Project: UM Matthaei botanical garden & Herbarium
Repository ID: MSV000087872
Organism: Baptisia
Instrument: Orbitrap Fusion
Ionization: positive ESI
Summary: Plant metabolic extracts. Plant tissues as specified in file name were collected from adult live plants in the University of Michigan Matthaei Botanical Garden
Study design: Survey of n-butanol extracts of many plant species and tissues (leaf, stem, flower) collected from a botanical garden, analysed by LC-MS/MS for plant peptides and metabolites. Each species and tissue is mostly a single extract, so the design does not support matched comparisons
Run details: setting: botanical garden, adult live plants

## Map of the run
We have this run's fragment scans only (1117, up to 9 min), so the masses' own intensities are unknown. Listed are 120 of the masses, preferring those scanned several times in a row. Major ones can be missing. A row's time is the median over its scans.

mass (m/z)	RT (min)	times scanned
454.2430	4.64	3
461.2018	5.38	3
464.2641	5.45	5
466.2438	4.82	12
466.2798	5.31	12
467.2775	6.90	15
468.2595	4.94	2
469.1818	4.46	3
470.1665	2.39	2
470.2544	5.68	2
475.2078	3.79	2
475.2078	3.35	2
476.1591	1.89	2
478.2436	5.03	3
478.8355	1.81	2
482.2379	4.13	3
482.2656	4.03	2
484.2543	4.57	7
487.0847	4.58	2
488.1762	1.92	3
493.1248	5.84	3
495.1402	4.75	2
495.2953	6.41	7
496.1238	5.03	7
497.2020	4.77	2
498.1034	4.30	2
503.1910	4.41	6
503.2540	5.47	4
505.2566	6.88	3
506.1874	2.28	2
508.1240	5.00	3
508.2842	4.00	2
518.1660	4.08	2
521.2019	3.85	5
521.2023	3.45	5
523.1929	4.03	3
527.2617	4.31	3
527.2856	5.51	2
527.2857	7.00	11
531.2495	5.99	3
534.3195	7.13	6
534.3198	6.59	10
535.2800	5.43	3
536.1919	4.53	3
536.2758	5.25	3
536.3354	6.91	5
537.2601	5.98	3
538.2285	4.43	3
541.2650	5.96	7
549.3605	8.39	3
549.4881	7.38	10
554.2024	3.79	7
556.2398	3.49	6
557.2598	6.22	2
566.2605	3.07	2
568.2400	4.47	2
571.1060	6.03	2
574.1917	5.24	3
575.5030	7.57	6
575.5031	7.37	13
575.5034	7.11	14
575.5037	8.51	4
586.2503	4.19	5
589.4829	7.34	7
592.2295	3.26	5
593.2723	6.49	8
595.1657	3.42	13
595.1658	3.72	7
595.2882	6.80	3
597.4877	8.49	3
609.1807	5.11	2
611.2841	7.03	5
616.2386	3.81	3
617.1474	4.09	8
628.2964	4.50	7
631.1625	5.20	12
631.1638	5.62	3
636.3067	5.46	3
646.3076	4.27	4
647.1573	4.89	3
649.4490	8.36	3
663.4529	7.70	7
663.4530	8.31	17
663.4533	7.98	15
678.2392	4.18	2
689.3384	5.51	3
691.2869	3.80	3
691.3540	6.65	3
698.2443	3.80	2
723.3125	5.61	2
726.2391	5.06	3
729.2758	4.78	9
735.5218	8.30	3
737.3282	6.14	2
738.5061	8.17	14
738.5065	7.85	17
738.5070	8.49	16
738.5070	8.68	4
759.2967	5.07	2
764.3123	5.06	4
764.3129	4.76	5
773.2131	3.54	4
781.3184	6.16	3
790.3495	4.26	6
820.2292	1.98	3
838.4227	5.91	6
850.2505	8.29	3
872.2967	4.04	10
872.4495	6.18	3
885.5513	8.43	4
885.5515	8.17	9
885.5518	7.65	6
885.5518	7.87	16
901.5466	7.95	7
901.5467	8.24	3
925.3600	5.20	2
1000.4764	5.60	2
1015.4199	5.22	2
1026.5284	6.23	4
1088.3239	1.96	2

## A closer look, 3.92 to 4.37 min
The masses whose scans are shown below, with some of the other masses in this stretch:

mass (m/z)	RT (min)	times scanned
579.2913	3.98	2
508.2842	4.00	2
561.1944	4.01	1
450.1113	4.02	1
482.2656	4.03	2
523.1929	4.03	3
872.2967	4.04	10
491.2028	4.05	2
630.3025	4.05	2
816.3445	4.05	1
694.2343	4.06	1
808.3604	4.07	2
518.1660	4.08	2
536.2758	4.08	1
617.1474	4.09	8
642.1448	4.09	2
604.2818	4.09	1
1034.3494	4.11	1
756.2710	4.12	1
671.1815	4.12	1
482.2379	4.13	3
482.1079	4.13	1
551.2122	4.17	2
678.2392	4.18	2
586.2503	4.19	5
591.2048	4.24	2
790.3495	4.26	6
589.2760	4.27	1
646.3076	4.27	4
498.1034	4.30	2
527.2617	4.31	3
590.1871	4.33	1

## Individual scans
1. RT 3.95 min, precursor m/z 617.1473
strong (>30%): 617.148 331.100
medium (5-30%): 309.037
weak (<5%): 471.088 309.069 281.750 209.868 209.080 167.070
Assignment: Tentatively Kaempferol-7-O-neohesperidoside, CC1OC(OC2C(Oc3cc(O)c4c(=O)c(O)c(-c5ccc(O)cc5)oc4c3)OC(CO)C(O)C2O)C(O)C(O)C1O or a related isomer (C27H30O15, [M+Na]+). Confidence 0.52.
Possible structures for C27H30O15 [M+Na]+ (probability):
- Kaempferol-7-O-neohesperidoside, CC1OC(OC2C(Oc3cc(O)c4c(=O)c(O)c(-c5ccc(O)cc5)oc4c3)OC(CO)C(O)C2O)C(O)C(O)C1O (0.10)
- not listed (0.90)
Fragment ions:
- 309.037 = C15H10NaO6+
- 331.100 = C12H20NaO9+
- 471.088 = C21H20NaO11+
- 617.148 = precursor

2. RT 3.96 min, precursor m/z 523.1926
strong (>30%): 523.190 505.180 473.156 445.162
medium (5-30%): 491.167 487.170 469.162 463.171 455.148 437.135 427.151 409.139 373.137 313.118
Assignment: Precursor loses CH4O to 491.167, C2H4O2 to 463.171. Ranked ion formulas (unconfirmed): C24H31N2O11+, score 0.84. Assuming C24H31N2O11+: fragment formulas: 505.180 C24H29N2O10+, 491.167 C23H27N2O10+, 487.170 C24H27N2O9+, 473.156 C23H25N2O9+, 469.162 C24H25N2O8+, 463.171 C22H27N2O9+, 445.162 C22H25N2O8+, 437.135 C23H21N2O7+, 427.151 C22H23N2O7+, 409.139 C22H21N2O6+, 313.118 C17H17N2O4+.

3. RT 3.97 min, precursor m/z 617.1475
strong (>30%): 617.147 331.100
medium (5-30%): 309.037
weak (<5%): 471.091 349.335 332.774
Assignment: Tentatively Kaempferol-7-O-neohesperidoside, CC1OC(OC2C(Oc3cc(O)c4c(=O)c(O)c(-c5ccc(O)cc5)oc4c3)OC(CO)C(O)C2O)C(O)C(O)C1O or a related isomer (C27H30O15, [M+Na]+). Confidence 0.52.
Possible structures for C27H30O15 [M+Na]+ (probability):
- Kaempferol-7-O-neohesperidoside, CC1OC(OC2C(Oc3cc(O)c4c(=O)c(O)c(-c5ccc(O)cc5)oc4c3)OC(CO)C(O)C2O)C(O)C(O)C1O (0.10)
- not listed (0.90)
Fragment ions:
- 309.037 = C15H10NaO6+
- 331.100 = C12H20NaO9+
- 471.091 = C21H20NaO11+
- 617.147 = precursor

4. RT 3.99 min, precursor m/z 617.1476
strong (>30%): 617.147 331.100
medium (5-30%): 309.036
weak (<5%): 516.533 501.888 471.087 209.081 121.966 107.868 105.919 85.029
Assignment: Tentatively Kaempferol-7-O-neohesperidoside, CC1OC(OC2C(Oc3cc(O)c4c(=O)c(O)c(-c5ccc(O)cc5)oc4c3)OC(CO)C(O)C2O)C(O)C(O)C1O or a related isomer (C27H30O15, [M+Na]+). Confidence 0.52.
Possible structures for C27H30O15 [M+Na]+ (probability):
- Kaempferol-7-O-neohesperidoside, CC1OC(OC2C(Oc3cc(O)c4c(=O)c(O)c(-c5ccc(O)cc5)oc4c3)OC(CO)C(O)C2O)C(O)C(O)C1O (0.10)
- not listed (0.90)
Fragment ions:
- 85.029 = C4H5O2+
- 209.081 = C11H13O4+
- 309.036 = C15H10NaO6+
- 331.100 = C12H20NaO9+
- 617.147 = precursor

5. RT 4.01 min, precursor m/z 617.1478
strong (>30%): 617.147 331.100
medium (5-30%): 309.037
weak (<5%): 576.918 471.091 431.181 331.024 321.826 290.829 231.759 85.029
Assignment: Tentatively Kaempferol-7-O-neohesperidoside, CC1OC(OC2C(Oc3cc(O)c4c(=O)c(O)c(-c5ccc(O)cc5)oc4c3)OC(CO)C(O)C2O)C(O)C(O)C1O or a related isomer (C27H30O15, [M+Na]+). Confidence 0.52.
Possible structures for C27H30O15 [M+Na]+ (probability):
- Kaempferol-7-O-neohesperidoside, CC1OC(OC2C(Oc3cc(O)c4c(=O)c(O)c(-c5ccc(O)cc5)oc4c3)OC(CO)C(O)C2O)C(O)C(O)C1O (0.10)
- not listed (0.90)
Fragment ions:
- 85.029 = C4H5O2+
- 309.037 = C15H10NaO6+
- 331.100 = C12H20NaO9+
- 471.091 = C21H20NaO11+
- 617.147 = precursor

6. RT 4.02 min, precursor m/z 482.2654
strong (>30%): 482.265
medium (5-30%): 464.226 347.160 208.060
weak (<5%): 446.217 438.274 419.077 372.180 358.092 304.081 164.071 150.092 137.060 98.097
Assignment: By mass alone: 150.092 C9H12NO+, 98.097 C6H12N+.

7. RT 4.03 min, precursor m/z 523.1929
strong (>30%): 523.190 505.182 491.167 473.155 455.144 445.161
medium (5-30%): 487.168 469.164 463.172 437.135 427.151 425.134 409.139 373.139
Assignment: Precursor loses H2O to 505.182, CH4O to 491.167, C2H4O2 to 463.172. Ranked ion formulas (unconfirmed): C24H31N2O11+, score 0.64. Assuming C24H31N2O11+: fragment formulas: 505.182 C24H29N2O10+, 491.167 C23H27N2O10+, 473.155 C23H25N2O9+, 463.172 C22H27N2O9+, 455.144 C23H23N2O8+, 445.161 C22H25N2O8+, 437.135 C23H21N2O7+, 427.151 C22H23N2O7+, 425.134 C22H21N2O7+, 409.139 C22H21N2O6+, 373.139 C19H21N2O6+.

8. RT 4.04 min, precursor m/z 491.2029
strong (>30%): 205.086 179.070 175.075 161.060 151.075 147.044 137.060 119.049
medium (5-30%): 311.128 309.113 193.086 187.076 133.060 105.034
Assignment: Ranked ion formulas (unconfirmed): C24H31N2O9+, score 0.42.

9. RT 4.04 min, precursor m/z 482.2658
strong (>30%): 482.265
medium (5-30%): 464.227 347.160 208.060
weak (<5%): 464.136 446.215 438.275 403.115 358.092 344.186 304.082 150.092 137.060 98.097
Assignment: By mass alone: 150.092 C9H12NO+, 98.097 C6H12N+.

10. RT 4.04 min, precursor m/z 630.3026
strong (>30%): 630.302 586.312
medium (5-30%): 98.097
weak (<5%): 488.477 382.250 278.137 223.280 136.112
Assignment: Precursor loses CO2 to 586.312. By mass alone: 98.097 C6H12N+. Ranked ion formulas (unconfirmed): C32H44N3O10+, score 0.12.

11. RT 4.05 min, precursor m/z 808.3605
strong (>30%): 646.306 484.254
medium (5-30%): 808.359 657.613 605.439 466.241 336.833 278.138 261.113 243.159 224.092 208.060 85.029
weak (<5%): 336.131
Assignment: Precursor loses C6H10O5 to 646.306, C12H20O10 to 484.254.

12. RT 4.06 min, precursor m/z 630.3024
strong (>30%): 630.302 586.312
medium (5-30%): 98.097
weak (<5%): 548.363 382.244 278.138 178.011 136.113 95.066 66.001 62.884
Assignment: Precursor loses CO2 to 586.312. By mass alone: 98.097 C6H12N+. Ranked ion formulas (unconfirmed): C32H44N3O10+, score 0.10.

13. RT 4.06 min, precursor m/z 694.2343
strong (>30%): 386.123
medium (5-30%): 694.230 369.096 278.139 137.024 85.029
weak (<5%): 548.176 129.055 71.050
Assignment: C32H40NO16+; most likely C32H39NO16 as [M+H]+. No structure assigned. Confidence 0.94. Likely class: Flavonoids.
Fragment ions:
- 71.050 = C4H7O+
- 85.029 = C4H5O2+
- 137.024 = C7H5O3+
- 278.139 = C15H20NO4+
- 369.096 = C20H17O7+
- 386.123 = C20H20NO7+
- 548.176 = C26H30NO12+
- 694.230 = precursor

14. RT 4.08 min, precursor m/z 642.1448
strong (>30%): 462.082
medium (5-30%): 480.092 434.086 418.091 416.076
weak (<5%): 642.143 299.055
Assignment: Precursor loses C6H10O5 to 480.092, C6H12O6 to 462.082. Ranked ion formulas (unconfirmed): C30H28NO15+, score 0.82. The first would be C30H24O15 as [M+NH4]+. Assuming C30H28NO15+: assigned ions: 480.092 C24H18NO10+, 462.082 C24H16NO9+, 434.086 C23H16NO8+, 418.091 C23H16NO7+, 416.076 C23H14NO7+, 299.055 C16H11O6+.

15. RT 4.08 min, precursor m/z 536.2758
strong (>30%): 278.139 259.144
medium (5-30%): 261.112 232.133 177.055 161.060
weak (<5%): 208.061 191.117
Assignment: Ranked ion formulas (unconfirmed): C30H38N3O6+, score 0.37.

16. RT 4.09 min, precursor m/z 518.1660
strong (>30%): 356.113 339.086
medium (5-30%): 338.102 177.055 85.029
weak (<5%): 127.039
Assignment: Composition C25H28NO11+; not identified further. Confidence 0.98.
Fragment ions:
- 85.029 = C4H5O2+
- 177.055 = C10H9O3+
- 338.102 = C19H16NO5+
- 339.086 = C19H15O6+
- 356.113 = C19H18NO6+

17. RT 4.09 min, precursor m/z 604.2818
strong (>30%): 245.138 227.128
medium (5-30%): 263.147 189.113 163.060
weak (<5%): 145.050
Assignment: C24H46NO16+; most likely C24H42O16 as [M+NH4]+. No structure assigned. Confidence 0.95.
Fragment ions:
- 163.060 = C6H11O5+
- 189.113 = C9H17O4+
- 227.128 = C12H19O4+
- 245.138 = C12H21O5+

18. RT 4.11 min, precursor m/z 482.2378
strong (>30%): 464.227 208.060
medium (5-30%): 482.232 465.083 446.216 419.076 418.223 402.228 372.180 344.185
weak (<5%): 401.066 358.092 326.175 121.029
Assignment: Tentative composition C24H36NO9+. Confidence 0.70.
Fragment ions:
- 121.029 = C7H5O2+
- 208.060 = C10H10NO4+
- 344.185 = C20H26NO4+
- 372.180 = C21H26NO5+
- 402.228 = C23H32NO5+
- 418.223 = C23H32NO6+
- 464.227 = C24H34NO8+

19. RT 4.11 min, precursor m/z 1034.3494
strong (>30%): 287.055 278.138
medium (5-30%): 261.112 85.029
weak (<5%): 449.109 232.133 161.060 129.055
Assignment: Tentative composition C48H60NO24+. Confidence 0.71.
Fragment ions:
- 85.029 = C4H5O2+
- 129.055 = C6H9O3+
- 161.060 = C10H9O2+
- 261.112 = C15H17O4+
- 278.138 = C15H20NO4+
- 287.055 = C15H11O6+
- 449.109 = C21H21O11+

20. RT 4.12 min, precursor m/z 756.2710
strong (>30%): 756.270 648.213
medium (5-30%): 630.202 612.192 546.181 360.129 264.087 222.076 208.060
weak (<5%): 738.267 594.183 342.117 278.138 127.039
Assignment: Tentative composition C34H46NO18+. Confidence 0.53.
Fragment ions:
- 127.039 = C6H7O3+
- 208.060 = C10H10NO4+
- 222.076 = C11H12NO4+
- 264.087 = C13H14NO5+
- 278.138 = C15H20NO4+
- 360.129 = C15H22NO9+
- 546.181 = C23H32NO14+
- 594.183 = C27H32NO14+
- 612.192 = C27H34NO15+
- 630.202 = C27H36NO16+
- 648.213 = C27H38NO17+
- 756.270 = precursor

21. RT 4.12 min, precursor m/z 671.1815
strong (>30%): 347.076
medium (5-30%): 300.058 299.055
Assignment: C29H35O18+; most likely C29H34O18 as [M+H]+. No structure assigned. Confidence 0.90. Likely class: Flavonoids.
Possible structures for C29H34O18 [M+H]+ (probability):
- COc1cc(-c2oc3cc(O)c(OC)c(O)c3c(=O)c2OC2OC(COC3OC(CO)C(O)C(O)C3O)C(O)C(O)C2O)ccc1O (0.08)
- Limocitrin 3-O-sophoroside, COc1cc(-c2oc3c(OC)c(O)cc(O)c3c(=O)c2OC2OC(CO)C(O)C(O)C2OC2OC(CO)C(O)C(O)C2O)ccc1O (0.03)
- COc1cc(-c2oc3c(OC)c(O)cc(O)c3c(=O)c2OC2OC(COC3OC(CO)C(O)C(O)C3O)C(O)C(O)C2O)ccc1O (in silico) (0.03)
- not listed (0.86)
Fragment ions:
- 299.055 = C16H11O6+
- 347.076 = C17H15O8+

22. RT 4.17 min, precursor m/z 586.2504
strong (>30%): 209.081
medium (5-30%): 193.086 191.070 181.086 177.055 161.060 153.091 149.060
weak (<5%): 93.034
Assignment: Tentatively Citrusin B, COc1cc(C(O)C(CO)Oc2c(OC)cc(C=CCO)cc2OC)ccc1OC1OC(CO)C(O)C(O)C1O or a related isomer (C27H36O13, [M+NH4]+). Confidence 0.52.
Possible structures for C27H36O13 [M+NH4]+ (probability):
- Citrusin B, COc1cc(C(O)C(CO)Oc2c(OC)cc(C=CCO)cc2OC)ccc1OC1OC(CO)C(O)C(O)C1O (0.30)
- Guaiacylglycerol beta-sinapyl ether 7-O-glucoside, COc1cc(C(OC2OC(CO)C(O)C(O)C2O)C(CO)Oc2c(OC)cc(C=CCO)cc2OC)ccc1O (0.11)
- COc1cc(C(O)C(CO)Oc2c(OC)cc(C=CCOC3OC(CO)C(O)C(O)C3O)cc2OC)ccc1O (0.03)
- not listed (0.56)
Fragment ions:
- 149.060 = C9H9O2+
- 153.091 = C9H13O2+
- 161.060 = C10H9O2+
- 177.055 = C10H9O3+
- 181.086 = C10H13O3+
- 191.070 = C11H11O3+
- 193.086 = C11H13O3+
- 209.081 = C11H13O4+

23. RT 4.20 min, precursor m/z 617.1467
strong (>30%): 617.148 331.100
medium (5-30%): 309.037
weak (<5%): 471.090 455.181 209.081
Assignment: Tentatively Kaempferol-7-O-neohesperidoside, CC1OC(OC2C(Oc3cc(O)c4c(=O)c(O)c(-c5ccc(O)cc5)oc4c3)OC(CO)C(O)C2O)C(O)C(O)C1O or a related isomer (C27H30O15, [M+Na]+). Confidence 0.52.
Possible structures for C27H30O15 [M+Na]+ (probability):
- Kaempferol-7-O-neohesperidoside, CC1OC(OC2C(Oc3cc(O)c4c(=O)c(O)c(-c5ccc(O)cc5)oc4c3)OC(CO)C(O)C2O)C(O)C(O)C1O (0.10)
- not listed (0.90)
Fragment ions:
- 209.081 = C11H13O4+
- 309.037 = C15H10NaO6+
- 331.100 = C12H20NaO9+
- 471.090 = C21H20NaO11+
- 617.148 = precursor

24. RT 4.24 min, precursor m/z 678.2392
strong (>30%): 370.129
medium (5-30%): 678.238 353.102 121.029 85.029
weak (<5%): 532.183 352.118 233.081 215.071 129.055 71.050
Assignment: Tentative composition C32H40NO15+. Confidence 0.73.
Fragment ions:
- 71.050 = C4H7O+
- 85.029 = C4H5O2+
- 121.029 = C7H5O2+
- 215.071 = C13H11O3+
- 353.102 = C20H17O6+
- 370.129 = C20H20NO6+
- 532.183 = C26H30NO11+
- 678.238 = precursor

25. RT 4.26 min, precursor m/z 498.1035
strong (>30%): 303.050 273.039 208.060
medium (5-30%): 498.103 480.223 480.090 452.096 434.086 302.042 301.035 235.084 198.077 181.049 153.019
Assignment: Composition C24H20NO11+; not identified further. Confidence 0.99.
Fragment ions:
- 153.019 = C7H5O4+
- 181.049 = C9H9O4+
- 198.077 = C9H12NO4+
- 208.060 = C10H10NO4+
- 273.039 = C14H9O6+
- 301.035 = C15H9O7+
- 302.042 = C15H10O7+•
- 303.050 = C15H11O7+
- 434.086 = C23H16NO8+
- 498.103 = precursor

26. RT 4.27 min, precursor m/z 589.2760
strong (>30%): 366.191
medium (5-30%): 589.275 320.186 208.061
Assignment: Ranked ion formulas (unconfirmed): C30H41N2O10+, score 0.39.

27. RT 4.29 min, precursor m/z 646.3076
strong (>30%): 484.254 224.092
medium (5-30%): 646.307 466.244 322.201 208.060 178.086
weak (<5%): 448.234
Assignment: Precursor loses C6H10O5 to 484.254, C6H12O6 to 466.244, C12H20O10 to 322.201. Ranked ion formulas (unconfirmed): C30H48NO14+, score 0.72. The first would be C30H44O14 as [M+NH4]+. Assuming C30H48NO14+: assigned product ions: 484.254 C24H38NO9+, 466.244 C24H36NO8+, 448.234 C24H34NO7+, 322.201 C18H28NO4+, 224.092 C11H14NO4+, 208.060 C10H10NO4+, 178.086 C10H12NO2+.

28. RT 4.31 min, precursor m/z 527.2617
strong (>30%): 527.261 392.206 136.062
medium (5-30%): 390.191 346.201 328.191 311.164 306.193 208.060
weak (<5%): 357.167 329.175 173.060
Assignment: By mass alone: 136.062 C5H6N5+. Possible markers: 136.062 (protonated adenine). Ranked ion formulas (unconfirmed): C26H35N6O6+, score 0.35.

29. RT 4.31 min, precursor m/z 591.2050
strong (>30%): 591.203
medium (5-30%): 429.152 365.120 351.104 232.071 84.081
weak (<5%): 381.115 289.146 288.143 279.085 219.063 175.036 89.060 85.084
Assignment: Comes out with scan 22, and together they fit one molecule, C27H36O13, as [M+NH4]+ there and [M+Na]+ here. Going by this scan only: Precursor loses C6H10O5 to 429.152. By mass alone: 89.060 C4H9O2+, 84.081 C5H10N+. Possible markers: 89.060 (polyethylene glycol unit), 84.081 (lysine or pipecolate immonium).

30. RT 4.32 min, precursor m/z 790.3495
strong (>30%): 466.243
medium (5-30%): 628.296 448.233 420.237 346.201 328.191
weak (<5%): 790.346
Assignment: Precursor loses C6H10O5 to 628.296, C12H20O10 to 466.243.

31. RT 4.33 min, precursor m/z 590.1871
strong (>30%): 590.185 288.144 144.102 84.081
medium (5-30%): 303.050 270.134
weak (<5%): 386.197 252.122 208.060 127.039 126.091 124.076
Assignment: Tentative composition C28H32NO13+. Another ion of the same compound would help confirm this. Confidence 0.55.
Fragment ions:
- 84.081 = C5H10N+
- 144.102 = C7H14NO2+
- 208.060 = C10H10NO4+
- 252.122 = C13H18NO4+
- 270.134 = C13H20NO5+
- 288.144 = C13H22NO6+
- 303.050 = C15H11O7+
- 590.185 = precursor

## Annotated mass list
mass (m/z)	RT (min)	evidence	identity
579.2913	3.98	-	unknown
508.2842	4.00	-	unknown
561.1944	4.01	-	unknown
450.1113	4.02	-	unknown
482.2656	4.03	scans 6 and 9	unknown
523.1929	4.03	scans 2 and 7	unknown
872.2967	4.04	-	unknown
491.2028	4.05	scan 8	unknown
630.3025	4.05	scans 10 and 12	unknown
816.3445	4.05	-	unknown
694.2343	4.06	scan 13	probably C32H39NO16 [M+H]+
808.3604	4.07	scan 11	unknown
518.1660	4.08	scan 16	C25H28NO11+
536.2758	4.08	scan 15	unknown
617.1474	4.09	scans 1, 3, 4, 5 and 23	tentatively Kaempferol-7-O-neohesperidoside or an isomer, C27H30O15 [M+Na]+
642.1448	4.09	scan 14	unknown
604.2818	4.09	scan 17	probably C24H42O16 [M+NH4]+
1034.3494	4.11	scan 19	tentatively C48H60NO24+
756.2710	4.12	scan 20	tentatively C34H46NO18+
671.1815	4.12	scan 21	probably C29H34O18 [M+H]+
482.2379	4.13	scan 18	tentatively C24H36NO9+
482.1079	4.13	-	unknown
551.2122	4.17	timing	probably [M+H-H2O]+ of the molecule that gives 586.2503 (tentatively Citrusin B or an isomer)
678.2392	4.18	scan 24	tentatively C32H40NO15+
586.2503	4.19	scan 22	tentatively Citrusin B or an isomer, C27H36O13 [M+NH4]+
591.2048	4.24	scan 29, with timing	probably [M+Na]+ of the molecule that gives 586.2503 (tentatively Citrusin B or an isomer)
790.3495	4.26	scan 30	unknown
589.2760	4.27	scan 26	unknown
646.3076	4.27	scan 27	unknown
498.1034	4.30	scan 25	C24H20NO11+
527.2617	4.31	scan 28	unknown
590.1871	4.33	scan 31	tentatively C28H32NO13+

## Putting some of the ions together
- At 4.19 min, 3 masses probably come from one molecule, tentatively Citrusin B or an isomer (C27H36O13): 586.2503 [M+NH4]+, 591.2048 [M+Na]+ and 551.2122 [M+H-H2O]+.